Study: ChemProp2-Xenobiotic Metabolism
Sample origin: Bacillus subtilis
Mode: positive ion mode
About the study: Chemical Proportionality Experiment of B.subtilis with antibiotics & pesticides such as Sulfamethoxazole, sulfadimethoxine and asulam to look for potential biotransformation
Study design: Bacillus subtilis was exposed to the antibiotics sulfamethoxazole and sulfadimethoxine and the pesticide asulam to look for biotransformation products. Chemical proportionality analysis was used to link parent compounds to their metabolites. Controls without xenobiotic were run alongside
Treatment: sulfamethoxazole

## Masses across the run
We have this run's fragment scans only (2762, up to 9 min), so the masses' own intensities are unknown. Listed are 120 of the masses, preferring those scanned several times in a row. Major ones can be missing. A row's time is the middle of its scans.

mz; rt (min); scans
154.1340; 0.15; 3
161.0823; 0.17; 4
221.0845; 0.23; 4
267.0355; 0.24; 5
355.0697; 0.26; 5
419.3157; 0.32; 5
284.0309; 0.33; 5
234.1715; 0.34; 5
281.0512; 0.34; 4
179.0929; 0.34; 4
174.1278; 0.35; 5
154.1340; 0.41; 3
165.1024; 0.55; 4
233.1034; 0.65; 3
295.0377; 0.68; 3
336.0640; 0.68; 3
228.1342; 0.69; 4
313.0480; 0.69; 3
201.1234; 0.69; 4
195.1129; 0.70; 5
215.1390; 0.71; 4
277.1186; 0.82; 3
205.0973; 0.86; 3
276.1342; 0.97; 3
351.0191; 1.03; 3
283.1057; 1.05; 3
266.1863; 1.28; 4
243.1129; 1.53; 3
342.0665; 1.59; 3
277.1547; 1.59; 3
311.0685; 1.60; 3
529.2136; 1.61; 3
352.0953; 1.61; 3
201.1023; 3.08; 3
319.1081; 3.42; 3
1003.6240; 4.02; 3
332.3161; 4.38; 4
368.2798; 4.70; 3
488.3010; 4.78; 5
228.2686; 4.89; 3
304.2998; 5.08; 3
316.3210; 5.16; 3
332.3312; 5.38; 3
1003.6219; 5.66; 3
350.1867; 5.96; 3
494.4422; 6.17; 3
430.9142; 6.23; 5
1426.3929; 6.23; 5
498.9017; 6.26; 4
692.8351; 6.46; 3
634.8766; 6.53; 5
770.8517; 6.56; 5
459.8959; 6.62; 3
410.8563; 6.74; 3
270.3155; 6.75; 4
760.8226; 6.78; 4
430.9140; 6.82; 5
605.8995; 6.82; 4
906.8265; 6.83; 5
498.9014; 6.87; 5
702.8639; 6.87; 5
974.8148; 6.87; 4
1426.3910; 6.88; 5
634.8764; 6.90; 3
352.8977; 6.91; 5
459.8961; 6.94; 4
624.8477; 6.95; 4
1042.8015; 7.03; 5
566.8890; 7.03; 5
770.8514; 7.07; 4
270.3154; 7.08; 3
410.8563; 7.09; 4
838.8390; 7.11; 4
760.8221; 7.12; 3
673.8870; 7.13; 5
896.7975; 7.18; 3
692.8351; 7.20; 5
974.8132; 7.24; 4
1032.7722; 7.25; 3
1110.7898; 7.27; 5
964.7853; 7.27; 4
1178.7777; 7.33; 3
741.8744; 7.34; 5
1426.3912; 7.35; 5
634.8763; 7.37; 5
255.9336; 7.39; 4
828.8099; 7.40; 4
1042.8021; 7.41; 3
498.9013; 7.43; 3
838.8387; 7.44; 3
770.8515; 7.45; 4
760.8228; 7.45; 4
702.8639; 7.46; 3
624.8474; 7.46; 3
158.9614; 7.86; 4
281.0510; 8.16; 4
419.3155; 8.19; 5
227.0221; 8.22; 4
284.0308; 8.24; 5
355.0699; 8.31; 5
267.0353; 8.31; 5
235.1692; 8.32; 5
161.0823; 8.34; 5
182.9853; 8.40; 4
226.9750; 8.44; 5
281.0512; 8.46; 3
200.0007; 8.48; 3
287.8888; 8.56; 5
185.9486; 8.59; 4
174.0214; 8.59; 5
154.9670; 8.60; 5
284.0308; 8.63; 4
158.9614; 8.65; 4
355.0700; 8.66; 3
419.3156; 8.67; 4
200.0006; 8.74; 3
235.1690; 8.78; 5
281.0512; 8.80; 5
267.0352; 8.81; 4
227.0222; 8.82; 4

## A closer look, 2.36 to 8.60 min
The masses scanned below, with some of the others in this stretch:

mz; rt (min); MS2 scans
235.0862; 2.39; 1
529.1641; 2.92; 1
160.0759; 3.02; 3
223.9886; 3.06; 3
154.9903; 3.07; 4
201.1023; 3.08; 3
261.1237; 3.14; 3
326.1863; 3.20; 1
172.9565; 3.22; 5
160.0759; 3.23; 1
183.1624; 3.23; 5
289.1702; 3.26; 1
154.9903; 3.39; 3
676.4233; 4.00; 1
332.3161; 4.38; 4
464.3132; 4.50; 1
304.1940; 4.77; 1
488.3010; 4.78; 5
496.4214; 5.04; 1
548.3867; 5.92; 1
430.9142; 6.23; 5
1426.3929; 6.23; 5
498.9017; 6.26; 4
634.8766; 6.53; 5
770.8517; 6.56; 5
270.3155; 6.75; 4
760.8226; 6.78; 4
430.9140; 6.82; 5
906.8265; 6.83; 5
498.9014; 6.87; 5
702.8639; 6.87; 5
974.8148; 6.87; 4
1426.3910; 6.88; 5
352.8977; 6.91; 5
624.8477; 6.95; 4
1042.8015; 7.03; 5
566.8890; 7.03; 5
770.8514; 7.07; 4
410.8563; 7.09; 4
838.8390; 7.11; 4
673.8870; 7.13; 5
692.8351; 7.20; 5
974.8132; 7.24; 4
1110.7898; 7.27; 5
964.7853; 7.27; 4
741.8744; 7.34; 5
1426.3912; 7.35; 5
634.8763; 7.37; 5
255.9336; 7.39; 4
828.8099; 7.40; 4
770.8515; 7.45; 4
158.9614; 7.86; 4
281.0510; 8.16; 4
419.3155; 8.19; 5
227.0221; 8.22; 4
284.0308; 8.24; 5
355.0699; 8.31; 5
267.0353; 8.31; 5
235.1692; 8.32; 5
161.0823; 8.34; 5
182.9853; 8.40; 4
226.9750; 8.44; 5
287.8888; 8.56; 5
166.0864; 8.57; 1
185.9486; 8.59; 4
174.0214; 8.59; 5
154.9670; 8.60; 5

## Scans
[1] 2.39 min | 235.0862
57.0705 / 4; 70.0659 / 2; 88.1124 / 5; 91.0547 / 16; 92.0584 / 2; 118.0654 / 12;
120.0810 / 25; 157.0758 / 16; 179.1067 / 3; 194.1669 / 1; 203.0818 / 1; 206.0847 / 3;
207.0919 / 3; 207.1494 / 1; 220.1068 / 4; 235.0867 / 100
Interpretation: Mass differences fit CO to 207.0919. Low-mass fragments fit 120.0810 C8H10N+, 118.0654 C8H8N+, 91.0547 C7H7+, 88.1124 C5H14N+.

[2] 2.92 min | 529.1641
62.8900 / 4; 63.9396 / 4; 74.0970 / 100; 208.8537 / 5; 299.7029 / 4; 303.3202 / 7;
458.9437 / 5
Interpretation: Low-mass fragments fit 74.0970 C4H12N+. Formula candidates: C26H29N2O8S+ 0.09.

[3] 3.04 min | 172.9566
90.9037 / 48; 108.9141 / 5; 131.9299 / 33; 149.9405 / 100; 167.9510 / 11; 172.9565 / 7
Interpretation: Likely inorganic or metal-containing ion.

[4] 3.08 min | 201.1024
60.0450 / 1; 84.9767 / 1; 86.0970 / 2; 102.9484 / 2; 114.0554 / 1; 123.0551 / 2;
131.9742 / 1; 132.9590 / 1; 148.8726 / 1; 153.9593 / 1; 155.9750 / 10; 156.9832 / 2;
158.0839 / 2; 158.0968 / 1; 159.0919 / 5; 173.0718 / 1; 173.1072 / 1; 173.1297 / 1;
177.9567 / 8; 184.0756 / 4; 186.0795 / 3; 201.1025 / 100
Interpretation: Mass differences fit NH3 to 184.0756, C2H2O to 159.0919, HNCO to 158.0968, C6H6 to 123.0551. Low-mass fragments fit 173.1072 C11H13N2+, 159.0919 C10H11N2+, 158.0968 C11H12N+, 123.0551 C6H7N2O+, 86.0970 C5H12N+.

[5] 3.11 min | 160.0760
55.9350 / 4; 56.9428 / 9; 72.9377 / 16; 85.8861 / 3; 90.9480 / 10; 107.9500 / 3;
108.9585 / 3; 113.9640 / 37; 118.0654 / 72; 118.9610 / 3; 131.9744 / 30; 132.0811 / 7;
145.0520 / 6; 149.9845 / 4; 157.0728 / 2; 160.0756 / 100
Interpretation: C10H10NO+; most likely C10H9NO as [M+H]+. No structure assigned.

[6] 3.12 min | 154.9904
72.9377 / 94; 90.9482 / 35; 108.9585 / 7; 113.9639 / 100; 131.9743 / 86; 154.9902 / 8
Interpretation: Likely inorganic or metal-containing ion.

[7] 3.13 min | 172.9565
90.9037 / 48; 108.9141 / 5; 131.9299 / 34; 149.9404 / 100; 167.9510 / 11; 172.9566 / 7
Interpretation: Likely inorganic or metal-containing ion.

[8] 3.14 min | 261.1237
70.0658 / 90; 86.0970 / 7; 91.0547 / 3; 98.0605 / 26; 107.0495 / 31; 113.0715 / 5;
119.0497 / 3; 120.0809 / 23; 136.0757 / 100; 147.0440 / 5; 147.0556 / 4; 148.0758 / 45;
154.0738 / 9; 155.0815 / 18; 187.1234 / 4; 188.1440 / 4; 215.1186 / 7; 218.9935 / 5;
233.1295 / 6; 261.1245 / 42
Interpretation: [M+H]+ of C14H16N2O3; probably cyclo(tyrosyl-prolyl), O=C1NC(Cc2ccc(O)cc2)C(=O)N2CCCC12 or a near isomer.
Assigned peaks:
  70.0658 C4H8N+ (C10H9NO3 lost)
  86.0970 C5H12N+ (C9H5NO3 lost)
  98.0605 C5H8NO+ (C9H9NO2 lost)
  107.0495 C7H7O+ (C7H10N2O2 lost)
  113.0715 C5H9N2O+ (C9H8O2 lost)
  120.0809 C8H10N+ (C6H7NO3 lost)
  136.0757 C8H10NO+ (C6H7NO2 lost)
  147.0440 C9H7O2+ (C5H10N2O lost)
  148.0758 C9H10NO+ (C5H7NO2 lost)
  155.0815 C7H11N2O2+ (C7H6O lost)
  187.1234 C12H15N2+ (C2H2O3 lost)
  215.1186 C13H15N2O+ (CH2O2 lost)
  233.1295 C13H17N2O2+ (CO lost)
  261.1245 C14H17N2O3+ precursor

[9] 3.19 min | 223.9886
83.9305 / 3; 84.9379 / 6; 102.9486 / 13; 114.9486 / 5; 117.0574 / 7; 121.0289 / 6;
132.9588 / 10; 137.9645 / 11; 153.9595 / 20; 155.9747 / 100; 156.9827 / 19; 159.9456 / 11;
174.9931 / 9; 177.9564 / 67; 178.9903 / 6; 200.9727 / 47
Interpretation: Likely inorganic or metal-containing ion.

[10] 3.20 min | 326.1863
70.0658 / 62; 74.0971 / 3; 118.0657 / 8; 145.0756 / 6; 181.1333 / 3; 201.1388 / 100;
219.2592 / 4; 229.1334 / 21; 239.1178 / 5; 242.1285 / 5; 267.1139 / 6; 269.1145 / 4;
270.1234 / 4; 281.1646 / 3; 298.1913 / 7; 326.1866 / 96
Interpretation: C19H24N3O2+; most likely C19H23N3O2 as [M+H]+. No structure assigned. Class: Carboxylic acids and derivatives.
Assigned peaks:
  70.0658 C4H8N+
  118.0657 C8H8N+
  145.0756 C9H9N2+ (C10H15NO2 lost)
  201.1388 C13H17N2+ (C6H7NO2 lost)
  229.1334 C14H17N2O+ (C5H7NO lost)
  239.1178 C15H15N2O+ (C4H9NO lost)
  242.1285 C14H16N3O+ (C5H8O lost)
  267.1139 C16H15N2O2+ (C3H9N lost)
  298.1913 C18H24N3O+ (CO lost)
  326.1866 C19H24N3O2+ precursor
Possible structures for C19H23N3O2 [M+H]+ (probability):
  13% CC(C)CC1(c2c[nH]c3ccccc23)NC(=O)C2CCCN2C1=O
  87% other

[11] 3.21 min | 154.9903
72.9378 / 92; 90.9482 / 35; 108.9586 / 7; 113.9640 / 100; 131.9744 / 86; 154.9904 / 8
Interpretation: Likely inorganic or metal-containing ion.

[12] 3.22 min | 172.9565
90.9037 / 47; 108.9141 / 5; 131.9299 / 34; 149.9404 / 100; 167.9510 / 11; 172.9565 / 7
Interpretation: Likely inorganic or metal-containing ion.

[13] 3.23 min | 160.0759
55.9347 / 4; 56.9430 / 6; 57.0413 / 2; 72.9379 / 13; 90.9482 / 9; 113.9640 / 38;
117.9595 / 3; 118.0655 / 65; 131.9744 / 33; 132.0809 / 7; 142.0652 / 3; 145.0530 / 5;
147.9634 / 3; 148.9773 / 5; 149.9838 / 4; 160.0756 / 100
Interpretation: C10H10NO+; most likely C10H9NO as [M+H]+. No structure assigned.

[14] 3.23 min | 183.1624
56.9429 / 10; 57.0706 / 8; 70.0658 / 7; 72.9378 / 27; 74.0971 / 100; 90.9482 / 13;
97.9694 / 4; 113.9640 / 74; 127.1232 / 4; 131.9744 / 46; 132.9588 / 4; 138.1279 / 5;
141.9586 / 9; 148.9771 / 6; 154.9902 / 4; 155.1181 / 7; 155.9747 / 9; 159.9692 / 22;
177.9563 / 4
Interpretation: Low-mass fragments fit 138.1279 C9H16N+.

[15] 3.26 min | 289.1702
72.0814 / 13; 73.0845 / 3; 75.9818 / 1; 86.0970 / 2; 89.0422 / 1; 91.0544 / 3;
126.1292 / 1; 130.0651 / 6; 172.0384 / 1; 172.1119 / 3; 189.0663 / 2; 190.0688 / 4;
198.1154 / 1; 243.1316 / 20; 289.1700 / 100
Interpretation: Low-mass fragments fit 130.0651 C9H8N+, 91.0544 C7H7+, 86.0970 C5H12N+.

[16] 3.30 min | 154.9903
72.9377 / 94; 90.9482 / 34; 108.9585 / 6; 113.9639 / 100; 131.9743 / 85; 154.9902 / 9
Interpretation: Likely inorganic or metal-containing ion.

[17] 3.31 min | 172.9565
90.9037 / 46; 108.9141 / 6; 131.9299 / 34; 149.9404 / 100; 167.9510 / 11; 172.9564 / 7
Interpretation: Likely inorganic or metal-containing ion.

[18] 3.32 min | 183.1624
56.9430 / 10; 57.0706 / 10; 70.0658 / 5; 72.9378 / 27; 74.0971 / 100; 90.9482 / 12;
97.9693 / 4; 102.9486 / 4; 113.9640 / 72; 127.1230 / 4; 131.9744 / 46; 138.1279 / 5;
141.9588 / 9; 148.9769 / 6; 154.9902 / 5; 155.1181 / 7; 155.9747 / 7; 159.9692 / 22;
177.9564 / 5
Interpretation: Low-mass fragments fit 138.1279 C9H16N+.

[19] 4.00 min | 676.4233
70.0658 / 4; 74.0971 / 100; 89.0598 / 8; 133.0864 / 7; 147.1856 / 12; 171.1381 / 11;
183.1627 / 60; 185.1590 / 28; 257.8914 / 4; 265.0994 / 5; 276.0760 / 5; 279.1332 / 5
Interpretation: Low-mass fragments fit 171.1381 C10H19O2+, 133.0864 C6H13O3+, 89.0598 C4H9O2+.

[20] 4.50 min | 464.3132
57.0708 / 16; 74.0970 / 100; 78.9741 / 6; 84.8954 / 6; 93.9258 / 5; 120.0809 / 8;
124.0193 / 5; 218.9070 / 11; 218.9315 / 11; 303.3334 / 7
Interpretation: Low-mass fragments fit 120.0809 C8H10N+, 74.0970 C4H12N+. Formula candidates: C23H47NO6P+ 0.18.

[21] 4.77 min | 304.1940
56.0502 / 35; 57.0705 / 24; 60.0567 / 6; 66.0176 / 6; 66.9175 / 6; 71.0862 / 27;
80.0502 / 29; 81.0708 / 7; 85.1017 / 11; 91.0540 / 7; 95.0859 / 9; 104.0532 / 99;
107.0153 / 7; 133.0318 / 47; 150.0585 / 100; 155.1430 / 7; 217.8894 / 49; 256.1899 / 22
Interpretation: Likely 2-(decanoylamino)-4-methylsulfanylbutanoic acid, CCCCCCCCCC(=O)NC(CCSC)C(=O)O (C15H29NO3S, [M+H]+). Class: Carboxylic acids and derivatives.
Assigned peaks:
  56.0502 C3H6N+
  57.0705 C4H9+ (piece *CCCC)
  71.0862 C5H11+ (piece *CCCCC)
  80.0502 C5H6N+
  81.0708 C6H9+
  85.1017 C6H13+ (piece *CCCCCC)
  91.0540 C7H7+
  95.0859 C7H11+
  104.0532 C4H10NS+
  133.0318 C5H9O2S+ (piece *C(CCSC)C(=O)O)
  150.0585 C5H12NO2S+ (piece *NC(CCSC)C(=O)O)
  155.1430 C10H19O+ (piece *C(=O)CCCCCCCCC)
Possible structures for C15H29NO3S [M+H]+ (probability):
  80% 2-(decanoylamino)-4-methylsulfanylbutanoic acid, CCCCCCCCCC(=O)NC(CCSC)C(=O)O
  20% other

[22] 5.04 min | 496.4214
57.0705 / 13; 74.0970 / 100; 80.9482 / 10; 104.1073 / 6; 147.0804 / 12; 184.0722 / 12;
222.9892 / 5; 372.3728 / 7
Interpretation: Low-mass fragments fit 147.0804 C10H11O+, 104.1073 C5H14NO+, 74.0970 C4H12N+.

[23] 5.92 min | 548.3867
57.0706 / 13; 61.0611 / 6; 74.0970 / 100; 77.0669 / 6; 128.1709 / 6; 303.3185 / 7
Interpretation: Low-mass fragments fit 74.0970 C4H12N+. Formula candidates: C32H55NO4P+ 0.12.

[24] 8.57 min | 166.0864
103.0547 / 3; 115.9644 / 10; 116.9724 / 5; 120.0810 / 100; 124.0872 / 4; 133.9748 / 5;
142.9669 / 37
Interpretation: Tentatively Phenylalanine, NC(Cc1ccccc1)C(=O)O (C9H11NO2, [M+H]+). The call may need more than this one scan.
Assigned peaks:
  120.0810 C8H10N+ (CH2O2 lost)
Possible structures for C9H11NO2 [M+H]+ (probability):
  63% Phenylalanine, NC(Cc1ccccc1)C(=O)O
  37% other

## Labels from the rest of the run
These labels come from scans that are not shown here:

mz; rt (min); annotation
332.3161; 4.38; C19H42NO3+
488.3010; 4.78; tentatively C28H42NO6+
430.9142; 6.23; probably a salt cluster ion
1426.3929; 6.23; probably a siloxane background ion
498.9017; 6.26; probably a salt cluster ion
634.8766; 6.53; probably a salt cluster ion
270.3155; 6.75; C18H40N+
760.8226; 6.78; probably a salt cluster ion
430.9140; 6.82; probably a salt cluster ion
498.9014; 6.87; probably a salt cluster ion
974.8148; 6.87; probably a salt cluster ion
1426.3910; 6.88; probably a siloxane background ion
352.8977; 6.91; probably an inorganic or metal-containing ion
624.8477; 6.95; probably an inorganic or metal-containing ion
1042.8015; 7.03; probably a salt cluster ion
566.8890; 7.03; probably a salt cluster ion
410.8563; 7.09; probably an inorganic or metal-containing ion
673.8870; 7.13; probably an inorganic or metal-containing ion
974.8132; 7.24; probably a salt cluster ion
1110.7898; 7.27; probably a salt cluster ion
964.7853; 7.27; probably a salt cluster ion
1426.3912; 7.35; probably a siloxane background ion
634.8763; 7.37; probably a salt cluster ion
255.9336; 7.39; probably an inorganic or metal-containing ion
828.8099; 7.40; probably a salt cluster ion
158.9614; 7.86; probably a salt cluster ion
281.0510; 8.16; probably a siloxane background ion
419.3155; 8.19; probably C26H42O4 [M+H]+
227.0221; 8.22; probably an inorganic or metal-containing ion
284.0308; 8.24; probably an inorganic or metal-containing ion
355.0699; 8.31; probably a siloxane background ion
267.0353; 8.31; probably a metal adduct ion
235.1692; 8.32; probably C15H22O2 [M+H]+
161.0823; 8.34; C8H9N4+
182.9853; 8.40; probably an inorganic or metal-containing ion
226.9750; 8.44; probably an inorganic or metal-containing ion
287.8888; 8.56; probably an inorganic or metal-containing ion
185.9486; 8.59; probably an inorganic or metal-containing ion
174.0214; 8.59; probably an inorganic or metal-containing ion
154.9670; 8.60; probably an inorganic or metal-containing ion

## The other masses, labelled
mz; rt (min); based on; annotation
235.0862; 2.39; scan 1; not assigned
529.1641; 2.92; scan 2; not assigned
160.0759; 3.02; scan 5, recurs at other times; probably C10H9NO [M+H]+ (perhaps background, or a peak's tail)
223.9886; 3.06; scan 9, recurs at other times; probably an inorganic or metal-containing ion (perhaps background, or a peak's tail)
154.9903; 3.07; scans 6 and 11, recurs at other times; probably an inorganic or metal-containing ion (perhaps background, or a peak's tail)
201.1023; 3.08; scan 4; not assigned
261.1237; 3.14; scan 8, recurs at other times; likely cyclo(tyrosyl-prolyl) or an isomer, C14H16N2O3 [M+H]+ (perhaps background, or a peak's tail)
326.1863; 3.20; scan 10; probably C19H23N3O2 [M+H]+
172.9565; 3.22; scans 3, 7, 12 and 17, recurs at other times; probably an inorganic or metal-containing ion (perhaps background, or a peak's tail)
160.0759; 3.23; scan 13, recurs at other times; probably C10H9NO [M+H]+ (perhaps background, or a peak's tail)
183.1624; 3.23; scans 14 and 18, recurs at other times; not assigned (perhaps background, or a peak's tail)
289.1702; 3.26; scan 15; not assigned
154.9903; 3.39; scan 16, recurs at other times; probably an inorganic or metal-containing ion (perhaps background, or a peak's tail)
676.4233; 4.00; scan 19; not assigned
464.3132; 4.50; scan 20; not assigned
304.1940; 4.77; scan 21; likely 2-(decanoylamino)-4-methylsulfanylbutanoic acid, C15H29NO3S [M+H]+
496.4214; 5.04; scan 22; not assigned
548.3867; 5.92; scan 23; not assigned
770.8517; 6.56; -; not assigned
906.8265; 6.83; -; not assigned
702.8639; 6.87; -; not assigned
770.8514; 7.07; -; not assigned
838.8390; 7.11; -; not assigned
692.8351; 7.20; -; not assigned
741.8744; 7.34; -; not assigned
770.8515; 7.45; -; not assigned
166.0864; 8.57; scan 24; tentatively Phenylalanine, C9H11NO2 [M+H]+